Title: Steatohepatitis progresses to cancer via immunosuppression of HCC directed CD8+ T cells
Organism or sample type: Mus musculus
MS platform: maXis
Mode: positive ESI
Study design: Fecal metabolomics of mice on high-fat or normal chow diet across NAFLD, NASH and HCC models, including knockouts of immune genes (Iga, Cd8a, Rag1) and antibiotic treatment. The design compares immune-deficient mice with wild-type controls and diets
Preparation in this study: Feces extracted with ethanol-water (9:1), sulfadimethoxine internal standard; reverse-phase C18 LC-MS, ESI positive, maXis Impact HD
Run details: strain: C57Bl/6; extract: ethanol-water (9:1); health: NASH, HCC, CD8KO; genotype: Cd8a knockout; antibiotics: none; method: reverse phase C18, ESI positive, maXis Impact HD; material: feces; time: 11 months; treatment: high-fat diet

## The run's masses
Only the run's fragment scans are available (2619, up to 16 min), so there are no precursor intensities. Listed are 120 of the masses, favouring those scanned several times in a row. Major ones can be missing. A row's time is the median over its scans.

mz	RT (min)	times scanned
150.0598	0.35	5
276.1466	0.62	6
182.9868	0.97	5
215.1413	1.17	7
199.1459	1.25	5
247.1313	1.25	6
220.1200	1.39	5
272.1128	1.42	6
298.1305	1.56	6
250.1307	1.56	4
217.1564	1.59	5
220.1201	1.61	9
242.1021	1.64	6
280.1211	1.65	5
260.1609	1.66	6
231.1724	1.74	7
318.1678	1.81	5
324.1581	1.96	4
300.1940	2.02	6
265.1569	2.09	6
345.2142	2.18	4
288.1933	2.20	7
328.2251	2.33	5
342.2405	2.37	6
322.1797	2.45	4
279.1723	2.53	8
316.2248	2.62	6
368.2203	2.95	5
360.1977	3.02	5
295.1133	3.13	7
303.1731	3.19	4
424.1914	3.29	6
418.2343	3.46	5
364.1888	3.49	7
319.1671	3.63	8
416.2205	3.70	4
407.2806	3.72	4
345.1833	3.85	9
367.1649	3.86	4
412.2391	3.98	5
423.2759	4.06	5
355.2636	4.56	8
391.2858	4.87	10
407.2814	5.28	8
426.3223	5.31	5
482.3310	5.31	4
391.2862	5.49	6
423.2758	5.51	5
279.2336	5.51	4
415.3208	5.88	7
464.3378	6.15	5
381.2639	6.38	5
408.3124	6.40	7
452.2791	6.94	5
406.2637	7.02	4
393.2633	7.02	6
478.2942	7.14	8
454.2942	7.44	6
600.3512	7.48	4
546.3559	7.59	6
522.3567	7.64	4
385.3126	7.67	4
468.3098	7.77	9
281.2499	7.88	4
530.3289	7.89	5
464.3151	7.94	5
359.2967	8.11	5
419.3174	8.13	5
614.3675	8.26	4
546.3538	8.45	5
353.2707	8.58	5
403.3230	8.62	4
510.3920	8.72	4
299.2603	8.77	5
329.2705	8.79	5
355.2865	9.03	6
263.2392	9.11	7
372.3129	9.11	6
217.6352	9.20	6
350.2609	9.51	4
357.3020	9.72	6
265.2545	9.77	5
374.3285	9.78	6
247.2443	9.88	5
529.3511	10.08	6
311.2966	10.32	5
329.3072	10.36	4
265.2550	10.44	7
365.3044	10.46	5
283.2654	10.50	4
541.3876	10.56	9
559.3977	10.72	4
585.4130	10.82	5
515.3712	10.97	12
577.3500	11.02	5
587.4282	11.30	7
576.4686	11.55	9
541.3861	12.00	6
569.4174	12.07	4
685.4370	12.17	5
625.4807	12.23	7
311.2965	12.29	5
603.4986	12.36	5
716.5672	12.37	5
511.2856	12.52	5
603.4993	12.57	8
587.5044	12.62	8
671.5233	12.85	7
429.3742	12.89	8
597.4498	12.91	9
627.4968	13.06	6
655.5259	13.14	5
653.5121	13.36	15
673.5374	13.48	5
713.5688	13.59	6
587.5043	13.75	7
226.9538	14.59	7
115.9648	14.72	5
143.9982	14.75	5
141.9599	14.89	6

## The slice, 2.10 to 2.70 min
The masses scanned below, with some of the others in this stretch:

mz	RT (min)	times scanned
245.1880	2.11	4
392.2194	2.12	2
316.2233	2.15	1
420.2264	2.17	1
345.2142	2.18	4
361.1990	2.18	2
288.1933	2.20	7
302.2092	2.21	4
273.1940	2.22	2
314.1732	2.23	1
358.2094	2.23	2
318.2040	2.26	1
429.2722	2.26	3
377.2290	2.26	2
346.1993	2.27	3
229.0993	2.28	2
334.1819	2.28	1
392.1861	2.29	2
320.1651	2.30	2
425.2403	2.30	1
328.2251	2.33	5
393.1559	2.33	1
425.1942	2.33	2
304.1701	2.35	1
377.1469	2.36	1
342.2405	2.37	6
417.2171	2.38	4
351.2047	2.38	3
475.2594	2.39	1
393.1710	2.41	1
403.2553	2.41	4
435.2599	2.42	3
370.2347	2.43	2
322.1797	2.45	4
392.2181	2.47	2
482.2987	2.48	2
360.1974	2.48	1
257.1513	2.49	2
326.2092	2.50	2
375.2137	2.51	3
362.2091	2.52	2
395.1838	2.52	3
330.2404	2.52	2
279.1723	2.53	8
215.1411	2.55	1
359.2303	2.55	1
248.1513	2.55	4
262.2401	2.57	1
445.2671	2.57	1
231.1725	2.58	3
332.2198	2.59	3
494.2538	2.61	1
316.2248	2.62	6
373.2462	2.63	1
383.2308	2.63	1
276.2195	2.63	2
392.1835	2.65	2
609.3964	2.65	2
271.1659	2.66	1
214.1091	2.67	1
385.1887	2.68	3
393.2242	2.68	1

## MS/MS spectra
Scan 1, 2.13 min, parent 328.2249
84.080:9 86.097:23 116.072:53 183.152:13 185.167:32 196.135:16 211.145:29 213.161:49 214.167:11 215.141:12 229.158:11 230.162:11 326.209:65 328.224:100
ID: Likely formula C16H29N3O4 ([M+H]+, ion C16H30N3O4+). Estimated probability 0.95.
Possible structures for C16H29N3O4 [M+H]+ (probability): Leu-Val-Pro, CC(C)CC(N)C(=O)NC(C(=O)N1CCCC1C(=O)O)C(C)C: 0.06; Ile-Val-Pro, CCC(C)C(N)C(=O)NC(C(=O)N1CCCC1C(=O)O)C(C)C: 0.06; something else: 0.88
Assigned peaks: 84.080: C5H10N+; 86.097: C5H12N+; 116.072: C5H10NO2+; 183.152: C10H19N2O+; 185.167: C10H21N2O+; 196.135: C11H18NO2+; 211.145: C11H19N2O2+; 213.161: C11H21N2O2+; 215.141: C10H19N2O3+; 328.224: C16H30N3O4+ (precursor)

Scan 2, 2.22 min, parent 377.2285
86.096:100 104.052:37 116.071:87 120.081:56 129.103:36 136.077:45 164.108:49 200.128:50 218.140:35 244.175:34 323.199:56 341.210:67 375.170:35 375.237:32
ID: Neutral losses: 2 H2O to 341.210, 3 H2O to 323.199. Small ions: 116.071 C5H10NO2+, 86.096 C5H12N+. Commonly read as 86.096 (leucine or isoleucine immonium), though other structures fit. Formula candidates: C17H33N2O7+, score 0.11.

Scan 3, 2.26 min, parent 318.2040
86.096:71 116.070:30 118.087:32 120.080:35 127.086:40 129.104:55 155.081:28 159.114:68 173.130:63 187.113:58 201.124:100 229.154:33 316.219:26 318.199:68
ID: Small ions: 129.104 C6H13N2O+, 118.087 C5H12NO2+, 116.070 C5H10NO2+, 86.096 C5H12N+. Commonly read as 86.096 (leucine or isoleucine immonium), though other structures fit. Formula candidates: C14H28N3O5+, score 0.15.

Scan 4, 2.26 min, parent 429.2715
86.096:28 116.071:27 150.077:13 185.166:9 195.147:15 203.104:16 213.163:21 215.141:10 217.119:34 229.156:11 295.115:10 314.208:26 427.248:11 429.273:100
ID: Likely formula C20H36N4O6 ([M+H]+, ion C20H37N4O6+). Estimated probability 0.91. Likely class: Polypeptides. A better scan would help confirm this.
Assigned peaks: 86.096: C5H12N+; 116.071: C5H10NO2+; 150.077: C5H12NO4+; 185.166: C10H21N2O+; 195.147: C6H19N4O3+; 203.104: C8H15N2O4+; 213.163: C11H21N2O2+; 215.141: C10H19N2O3+; 217.119: C9H17N2O4+; 229.156: C11H21N2O3+; 314.208: C15H28N3O4+; 429.273: C20H37N4O6+ (precursor)

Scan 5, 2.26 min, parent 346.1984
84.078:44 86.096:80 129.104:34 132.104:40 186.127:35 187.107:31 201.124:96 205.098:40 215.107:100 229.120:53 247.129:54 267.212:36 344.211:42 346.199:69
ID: Tentative composition C15H28N3O6+. Estimated probability 0.59.
Possible structures for C15H27N3O6 [M+H]+ (probability): Leu-Asp-Val, CC(C)CC(N)C(=O)NC(CC(=O)O)C(=O)NC(C(=O)O)C(C)C: 0.14; Val-Asp-Leu, CC(C)CC(NC(=O)C(CC(=O)O)NC(=O)C(N)C(C)C)C(=O)O: 0.08; Val-Asp-Ile, CCC(C)C(NC(=O)C(CC(=O)O)NC(=O)C(N)C(C)C)C(=O)O: 0.08; something else: 0.70
Assigned peaks: 86.096: C5H12N+; 129.104: C6H13N2O+; 132.104: C6H14NO2+; 186.127: C13H16N+; 201.124: C9H17N2O3+; 215.107: C14H15O2+; 229.120: C10H17N2O4+; 247.129: C10H19N2O5+ (C5H9NO lost); 346.199: C15H28N3O6+ (precursor)

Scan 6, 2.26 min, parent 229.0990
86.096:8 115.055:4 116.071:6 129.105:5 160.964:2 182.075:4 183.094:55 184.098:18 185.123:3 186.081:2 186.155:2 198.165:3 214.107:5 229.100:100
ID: Tentatively CC1=NC(C(=O)O)Cc2c1[nH]c1ccccc21 (C13H12N2O2, [M+H]+). A better scan would help confirm this. Estimated probability 0.55.
Possible structures for C13H12N2O2 [M+H]+ (probability): CC1=NC(C(=O)O)Cc2c1[nH]c1ccccc21: 0.55; something else: 0.45
Assigned peaks: 115.055: C9H7+; 183.094: C12H11N2+ (CH2O2 lost); 229.100: C13H13N2O2+ (precursor)

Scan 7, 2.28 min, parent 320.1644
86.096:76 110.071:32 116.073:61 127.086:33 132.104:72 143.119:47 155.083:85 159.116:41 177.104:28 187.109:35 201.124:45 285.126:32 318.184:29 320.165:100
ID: Neutral losses: H2O + NH3 to 285.126. Small ions: 86.096 C5H12N+. Commonly read as 86.096 (leucine or isoleucine immonium), though other structures fit.

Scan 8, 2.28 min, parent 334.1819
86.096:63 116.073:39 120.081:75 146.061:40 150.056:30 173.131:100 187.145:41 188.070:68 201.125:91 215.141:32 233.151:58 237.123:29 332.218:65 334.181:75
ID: Tentative composition C14H28N3O4S+. A better scan would help confirm this. Estimated probability 0.64.
Assigned peaks: 86.096: C5H12N+; 120.081: C8H10N+; 146.061: C9H8NO+; 150.056: C8H8NO2+; 187.145: C9H19N2O2+; 201.125: C9H17N2O3+; 215.141: C10H19N2O3+; 233.151: C10H21N2O4+; 237.123: C12H17N2O3+; 334.181: C14H28N3O4S+ (precursor)

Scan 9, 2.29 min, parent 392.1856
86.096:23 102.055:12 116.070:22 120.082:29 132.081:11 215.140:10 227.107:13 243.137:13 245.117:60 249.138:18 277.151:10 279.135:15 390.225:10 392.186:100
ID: Small ions: 120.082 C8H10N+, 102.055 C4H8NO2+, 86.096 C5H12N+. Commonly read as 120.082 (phenylalanine immonium), 86.096 (leucine or isoleucine immonium), though other structures fit.

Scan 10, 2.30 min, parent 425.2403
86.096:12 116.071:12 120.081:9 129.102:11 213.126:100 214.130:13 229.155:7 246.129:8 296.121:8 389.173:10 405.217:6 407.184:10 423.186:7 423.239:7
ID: Tentative composition C20H33N4O6+. Estimated probability 0.57.
Assigned peaks: 86.096: C5H12N+; 116.071: C5H10NO2+; 120.081: C8H10N+; 129.102: C6H13N2O+; 213.126: C10H17N2O3+; 229.155: C11H21N2O3+; 246.129: C18H16N+

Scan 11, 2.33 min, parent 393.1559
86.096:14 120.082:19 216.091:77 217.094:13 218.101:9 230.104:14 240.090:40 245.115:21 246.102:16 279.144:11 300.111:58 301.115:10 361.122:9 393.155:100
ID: Tentative composition C16H21N6O6+. A better scan would help confirm this. Estimated probability 0.67.
Possible structures for C16H20N6O6 [M+H]+ (probability): COC(=O)NC(C(=O)OC)C(O)Cc1c(C)nc2n(C)c3nc[nH]c3c(=O)n12: 0.24; something else: 0.76
Assigned peaks: 86.096: C5H12N+; 120.082: C8H10N+; 240.090: C12H10N5O+; 300.111: C14H14N5O3+ (C2H7NO3 lost); 393.155: C16H21N6O6+ (precursor)

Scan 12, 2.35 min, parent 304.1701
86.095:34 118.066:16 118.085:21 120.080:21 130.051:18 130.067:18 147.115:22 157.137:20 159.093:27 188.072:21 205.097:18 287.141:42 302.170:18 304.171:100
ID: Small ions: 130.067 C9H8N+, 118.066 C8H8N+. Commonly read as 130.067 (indole methylene), though other structures fit.

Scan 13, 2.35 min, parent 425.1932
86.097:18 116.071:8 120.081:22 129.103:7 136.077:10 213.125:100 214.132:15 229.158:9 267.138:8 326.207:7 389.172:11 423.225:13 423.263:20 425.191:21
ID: Likely formula C20H28N2O8 ([M+H]+, ion C20H29N2O8+). Estimated probability 0.88. Likely class: Carboxylic acids and derivatives. A better scan would help confirm this.
Possible structures for C20H28N2O8 [M+H]+ (probability): O=C(CNC(Cc1ccccc1)C(=O)N1CCCC1C(=O)O)C(O)C(O)C(O)CO (in silico): 0.09; O=C(O)C1CCCN1C(=O)C(Cc1ccccc1)NCC1(O)OC(CO)C(O)C1O (in silico): 0.04; something else: 0.87
Assigned peaks: 86.097: C5H12N+; 116.071: C5H10NO2+; 120.081: C8H10N+; 129.103: C6H13N2O+; 136.077: C8H10NO+; 213.125: C10H17N2O3+; 229.158: C16H21O+; 389.172: C20H25N2O6+ (2 H2O lost); 425.191: C20H29N2O8+ (precursor)

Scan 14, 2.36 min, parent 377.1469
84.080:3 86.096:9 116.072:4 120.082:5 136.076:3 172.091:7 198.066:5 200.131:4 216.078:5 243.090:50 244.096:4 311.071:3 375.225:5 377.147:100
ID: Likely Riboflavin, Cc1cc2nc3c(=O)[nH]c(=O)nc-3n(CC(O)C(O)C(O)CO)c2cc1C (C17H20N4O6, [M+H]+). Estimated probability 0.76. Likely class: Pteridines and derivatives.
Possible structures for C17H20N4O6 [M+H]+ (probability): Riboflavin, Cc1cc2nc3c(=O)[nH]c(=O)nc-3n(CC(O)C(O)C(O)CO)c2cc1C: 0.76; Cc1cc2nc(-c3nnco3)c(=O)n(CC(O)C(O)C(O)CO)c2cc1C: 0.06; Cc1cc2nc3[nH]c(=O)n(CC(O)C(O)C(O)CO)c(=O)c3nc2cc1C: 0.06; Cc1cccc2c1nc1c(=O)n(C)c(=O)nc-1n2CC(O)C(O)C(O)CO: 0.04; something else: 0.08
Assigned peaks: 84.080: C5H10N+; 86.096: C5H12N+; 116.072: C5H10NO2+; 120.082: C8H10N+; 136.076: C8H10NO+; 198.066: C11H8N3O+; 216.078: C11H10N3O2+; 377.147: C17H21N4O6+ (precursor)

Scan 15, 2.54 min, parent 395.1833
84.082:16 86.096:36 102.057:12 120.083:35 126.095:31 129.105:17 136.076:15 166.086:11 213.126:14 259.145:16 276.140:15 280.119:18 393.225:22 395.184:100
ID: Small ions: 102.057 C4H8NO2+, 86.096 C5H12N+, 84.082 C5H10N+. Commonly read as 86.096 (leucine or isoleucine immonium), 84.082 (lysine or pipecolate immonium), though other structures fit.

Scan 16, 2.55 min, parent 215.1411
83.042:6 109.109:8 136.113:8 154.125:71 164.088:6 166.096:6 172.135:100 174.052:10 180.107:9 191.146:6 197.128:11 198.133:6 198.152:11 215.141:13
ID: Likely formula C10H18N2O3 ([M+H]+, ion C10H19N2O3+). A better scan would help confirm this. Estimated probability 0.87.
Possible structures for C10H18N2O3 [M+H]+ (probability): Dethiobiotin, CC1NC(=O)NC1CCCCCC(=O)O: 0.32; 2-[1-[(carbamoylamino)methyl]cyclohexyl]acetic acid, NC(=O)NCC1(CC(=O)O)CCCCC1: 0.13; something else: 0.55
Assigned peaks: 136.113: C9H14N+ (CH5NO3 lost); 154.125: C9H16NO+ (CH3NO2 lost); 172.135: C9H18NO2+ (HNCO lost); 215.141: C10H19N2O3+ (precursor)

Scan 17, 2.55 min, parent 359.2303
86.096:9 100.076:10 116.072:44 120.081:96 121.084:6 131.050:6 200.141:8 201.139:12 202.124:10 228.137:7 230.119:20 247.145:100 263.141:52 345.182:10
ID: Tentative composition C16H31N4O5+. Estimated probability 0.59.
Assigned peaks: 86.096: C5H12N+; 100.076: C5H10NO+; 116.072: C5H10NO2+; 120.081: C8H10N+; 131.050: C9H7O+; 200.141: C9H18N3O2+; 201.139: C13H17N2+; 202.124: C13H16NO+; 230.119: C14H16NO2+; 247.145: C14H19N2O2+; 263.141: C14H19N2O3+

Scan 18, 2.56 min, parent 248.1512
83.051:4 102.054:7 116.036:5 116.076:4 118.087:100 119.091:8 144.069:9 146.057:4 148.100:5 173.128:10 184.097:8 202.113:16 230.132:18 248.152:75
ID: Tentatively CCOC(=O)CCNC(=O)C(O)C(C)(C)CO (C11H21NO5, [M+H]+). Estimated probability 0.70. Likely class: Carboxylic acids and derivatives. A better scan would help confirm this.
Possible structures for C11H21NO5 [M+H]+ (probability): CCOC(=O)CCNC(=O)C(O)C(C)(C)CO: 0.70; something else: 0.30
Assigned peaks: 83.051: C5H7O+; 116.036: C4H6NO3+; 118.087: C5H12NO2+; 184.097: C9H14NO3+; 248.152: C11H22NO5+ (precursor)

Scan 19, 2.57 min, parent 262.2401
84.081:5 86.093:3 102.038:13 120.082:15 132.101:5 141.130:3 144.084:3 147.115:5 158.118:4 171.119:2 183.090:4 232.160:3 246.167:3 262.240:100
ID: Unknown.

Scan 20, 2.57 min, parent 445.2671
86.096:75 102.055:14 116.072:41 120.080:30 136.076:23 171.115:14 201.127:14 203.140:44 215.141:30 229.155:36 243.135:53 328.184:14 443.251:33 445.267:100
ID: Tentative composition C20H37N4O7+. A better scan would help confirm this. Estimated probability 0.70.
Assigned peaks: 86.096: C5H12N+; 102.055: C4H8NO2+; 116.072: C5H10NO2+; 120.080: C8H10N+; 136.076: C8H10NO+; 171.115: C8H15N2O2+; 203.140: C9H19N2O3+; 215.141: C10H19N2O3+; 229.155: C11H21N2O3+; 243.135: C11H19N2O4+; 445.267: C20H37N4O7+ (precursor)

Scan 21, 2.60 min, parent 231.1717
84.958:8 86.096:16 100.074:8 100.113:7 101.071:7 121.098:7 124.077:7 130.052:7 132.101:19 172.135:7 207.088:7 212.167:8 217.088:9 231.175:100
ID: Small ions: 101.071 C4H9N2O+, 100.113 C6H14N+, 86.096 C5H12N+. Commonly read as 86.096 (leucine or isoleucine immonium), though other structures fit.

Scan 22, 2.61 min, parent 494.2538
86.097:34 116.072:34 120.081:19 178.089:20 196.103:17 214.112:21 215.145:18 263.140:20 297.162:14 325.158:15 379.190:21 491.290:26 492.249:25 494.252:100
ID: Small ions: 116.072 C5H10NO2+, 86.097 C5H12N+. Commonly read as 86.097 (leucine or isoleucine immonium), though other structures fit.

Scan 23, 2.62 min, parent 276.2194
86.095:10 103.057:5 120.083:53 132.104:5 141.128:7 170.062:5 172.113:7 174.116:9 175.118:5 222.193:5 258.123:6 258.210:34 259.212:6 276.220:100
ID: Tentative composition C14H30NO4+. Another ion of the same compound would help confirm this. Estimated probability 0.52.
Assigned peaks: 86.095: C5H12N+; 120.083: C8H10N+; 132.104: C6H14NO2+; 141.128: C9H17O+; 258.210: C14H28NO3+ (H2O lost); 276.220: C14H30NO4+ (precursor)

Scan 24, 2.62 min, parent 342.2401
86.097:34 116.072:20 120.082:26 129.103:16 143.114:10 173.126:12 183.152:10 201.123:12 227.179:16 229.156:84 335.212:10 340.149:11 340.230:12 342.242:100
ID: Likely formula C17H31N3O4 ([M+H]+, ion C17H32N3O4+). Estimated probability 0.82.
Possible structures for C17H31N3O4 [M+H]+ (probability): diprotin A, CCC(C)C(N)C(=O)N1CCCC1C(=O)NC(C(=O)O)C(C)CC: 0.15; Ile-Ile-Pro, CCC(C)C(N)C(=O)NC(C(=O)N1CCCC1C(=O)O)C(C)CC: 0.14; Leu-Ile-Pro, CCC(C)C(NC(=O)C(N)CC(C)C)C(=O)N1CCCC1C(=O)O: 0.05; Leu-Pro-Ile, CCC(C)C(NC(=O)C1CCCN1C(=O)C(N)CC(C)C)C(=O)O: 0.05; Ile-Leu-Pro, CCC(C)C(N)C(=O)NC(CC(C)C)C(=O)N1CCCC1C(=O)O: 0.05; something else: 0.56
Assigned peaks: 86.097: C5H12N+; 116.072: C5H10NO2+; 120.082: C8H10N+; 129.103: C6H13N2O+; 183.152: C10H19N2O+; 201.123: C9H17N2O3+; 229.156: C11H21N2O3+; 342.242: C17H32N3O4+ (precursor)

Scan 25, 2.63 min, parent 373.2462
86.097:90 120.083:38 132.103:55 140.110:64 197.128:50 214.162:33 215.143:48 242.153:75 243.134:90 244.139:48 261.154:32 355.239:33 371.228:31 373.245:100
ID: Likely formula C17H32N4O5 ([M+H]+, ion C17H33N4O5+). Estimated probability 0.92. Likely class: Polypeptides. A better scan would help confirm this.
Assigned peaks: 86.097: C5H12N+; 132.103: C6H14NO2+; 197.128: C10H17N2O2+; 214.162: C15H20N+; 215.143: C15H19O+; 243.134: C11H19N2O4+; 355.239: C17H31N4O4+ (H2O lost); 373.245: C17H33N4O5+ (precursor)

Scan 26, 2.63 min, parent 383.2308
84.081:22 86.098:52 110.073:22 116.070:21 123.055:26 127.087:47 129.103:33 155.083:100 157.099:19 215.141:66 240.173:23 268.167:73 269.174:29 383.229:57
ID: Likely formula C18H30N4O5 ([M+H]+, ion C18H31N4O5+). Estimated probability 0.91. Likely class: Polypeptides. A better scan would help confirm this.
Possible structures for C18H30N4O5 [M+H]+ (probability): CCC(C)C(NC(=O)C1CCCN1C(=O)CN)C(=O)N1CCCC1C(=O)O: 0.15; CC(C)CC(NC(=O)C1CCCN1C(=O)CN)C(=O)N1CCCC1C(=O)O (in silico): 0.04; something else: 0.81
Assigned peaks: 84.081: C5H10N+; 86.098: C5H12N+; 123.055: C6H7N2O+; 127.087: C6H11N2O+; 129.103: C6H13N2O+; 155.083: C7H11N2O2+; 157.099: C7H13N2O2+; 215.141: C10H19N2O3+; 268.167: C13H22N3O3+; 383.229: C18H31N4O5+ (precursor)

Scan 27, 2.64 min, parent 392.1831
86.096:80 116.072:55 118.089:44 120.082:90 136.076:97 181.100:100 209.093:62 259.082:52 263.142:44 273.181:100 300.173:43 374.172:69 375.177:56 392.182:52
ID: Likely formula C19H25N3O6 ([M+H]+, ion C19H26N3O6+). A better scan would help confirm this. Estimated probability 0.74.
Assigned peaks: 86.096: C5H12N+; 116.072: C5H10NO2+; 120.082: C8H10N+; 136.076: C8H10NO+; 209.093: C10H13N2O3+; 263.142: C14H19N2O3+; 300.173: C17H22N3O2+ (C2H4O4 lost); 374.172: C19H24N3O5+ (H2O lost); 392.182: C19H26N3O6+ (precursor)

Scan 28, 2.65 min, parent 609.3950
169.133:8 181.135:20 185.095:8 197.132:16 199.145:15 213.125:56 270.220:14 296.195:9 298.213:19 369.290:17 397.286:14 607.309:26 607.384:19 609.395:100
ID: Likely formula C30H52N6O7 ([M+H]+, ion C30H53N6O7+). Estimated probability 0.76.
Assigned peaks: 181.135: C10H17N2O+; 197.132: C15H17+; 199.145: C10H19N2O2+; 213.125: C10H17N2O3+; 270.220: C14H28N3O2+; 296.195: C10H26N5O5+; 298.213: C15H28N3O3+; 609.395: C30H53N6O7+ (precursor)

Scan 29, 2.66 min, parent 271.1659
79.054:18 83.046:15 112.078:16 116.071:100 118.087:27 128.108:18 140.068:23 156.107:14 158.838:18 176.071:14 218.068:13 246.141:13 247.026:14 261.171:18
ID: Tentative composition C13H23N2O4+. A better scan would help confirm this.

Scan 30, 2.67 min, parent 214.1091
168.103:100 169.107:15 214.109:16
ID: Likely formula C10H15NO4 ([M+H]+, ion C10H16NO4+). A better scan would help confirm this. Estimated probability 0.78.
Assigned peaks: 168.103: C9H14NO2+ (CH2O2 lost); 214.109: C10H16NO4+ (precursor)

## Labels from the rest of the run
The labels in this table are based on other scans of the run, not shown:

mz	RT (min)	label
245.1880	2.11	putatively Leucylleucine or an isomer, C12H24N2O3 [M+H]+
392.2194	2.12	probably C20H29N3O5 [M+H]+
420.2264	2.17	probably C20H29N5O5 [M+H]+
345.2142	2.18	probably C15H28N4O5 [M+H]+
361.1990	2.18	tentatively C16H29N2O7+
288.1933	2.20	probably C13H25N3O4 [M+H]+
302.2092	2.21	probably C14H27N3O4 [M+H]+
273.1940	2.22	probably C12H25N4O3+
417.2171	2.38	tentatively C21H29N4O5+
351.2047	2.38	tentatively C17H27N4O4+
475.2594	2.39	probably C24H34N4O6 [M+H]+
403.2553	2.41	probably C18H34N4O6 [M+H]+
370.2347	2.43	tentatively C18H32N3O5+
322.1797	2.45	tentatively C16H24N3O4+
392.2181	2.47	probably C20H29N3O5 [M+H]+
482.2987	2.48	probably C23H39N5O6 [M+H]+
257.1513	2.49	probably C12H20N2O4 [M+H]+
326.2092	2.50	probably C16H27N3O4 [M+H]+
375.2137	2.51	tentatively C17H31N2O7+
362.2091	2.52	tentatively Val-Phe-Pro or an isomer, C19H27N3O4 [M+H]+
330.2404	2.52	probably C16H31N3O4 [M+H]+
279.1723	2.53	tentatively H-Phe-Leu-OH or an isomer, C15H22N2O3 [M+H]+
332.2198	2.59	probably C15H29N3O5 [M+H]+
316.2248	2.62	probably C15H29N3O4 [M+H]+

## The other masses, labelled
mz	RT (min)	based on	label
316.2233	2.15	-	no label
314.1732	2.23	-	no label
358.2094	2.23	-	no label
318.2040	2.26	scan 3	no label
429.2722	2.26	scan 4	probably C20H36N4O6 [M+H]+
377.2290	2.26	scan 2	no label
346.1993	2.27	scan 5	tentatively C15H28N3O6+
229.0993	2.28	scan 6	tentatively CC1=NC(C(=O)O)Cc2c1[nH]c1ccccc21, C13H12N2O2 [M+H]+
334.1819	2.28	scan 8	tentatively C14H28N3O4S+
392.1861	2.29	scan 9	no label
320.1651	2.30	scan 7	no label
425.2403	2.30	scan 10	tentatively C20H33N4O6+
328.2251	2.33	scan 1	probably C16H29N3O4 [M+H]+
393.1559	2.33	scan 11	tentatively C16H21N6O6+
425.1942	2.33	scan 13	probably C20H28N2O8 [M+H]+
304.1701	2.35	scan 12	no label
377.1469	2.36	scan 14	likely Riboflavin, C17H20N4O6 [M+H]+
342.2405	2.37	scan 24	probably C17H31N3O4 [M+H]+
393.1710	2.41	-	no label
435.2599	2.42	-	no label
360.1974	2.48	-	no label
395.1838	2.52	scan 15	no label
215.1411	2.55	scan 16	probably C10H18N2O3 [M+H]+
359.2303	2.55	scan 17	tentatively C16H31N4O5+
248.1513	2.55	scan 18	tentatively CCOC(=O)CCNC(=O)C(O)C(C)(C)CO, C11H21NO5 [M+H]+
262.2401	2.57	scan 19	no label
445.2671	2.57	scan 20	tentatively C20H37N4O7+
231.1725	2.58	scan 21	no label
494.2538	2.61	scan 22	no label
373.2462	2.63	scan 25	probably C17H32N4O5 [M+H]+
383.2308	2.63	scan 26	probably C18H30N4O5 [M+H]+
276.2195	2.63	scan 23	tentatively C14H30NO4+
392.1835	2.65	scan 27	probably C19H25N3O6 [M+H]+
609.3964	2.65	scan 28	probably C30H52N6O7 [M+H]+
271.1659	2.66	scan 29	tentatively C13H23N2O4+
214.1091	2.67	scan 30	probably C10H15NO4 [M+H]+
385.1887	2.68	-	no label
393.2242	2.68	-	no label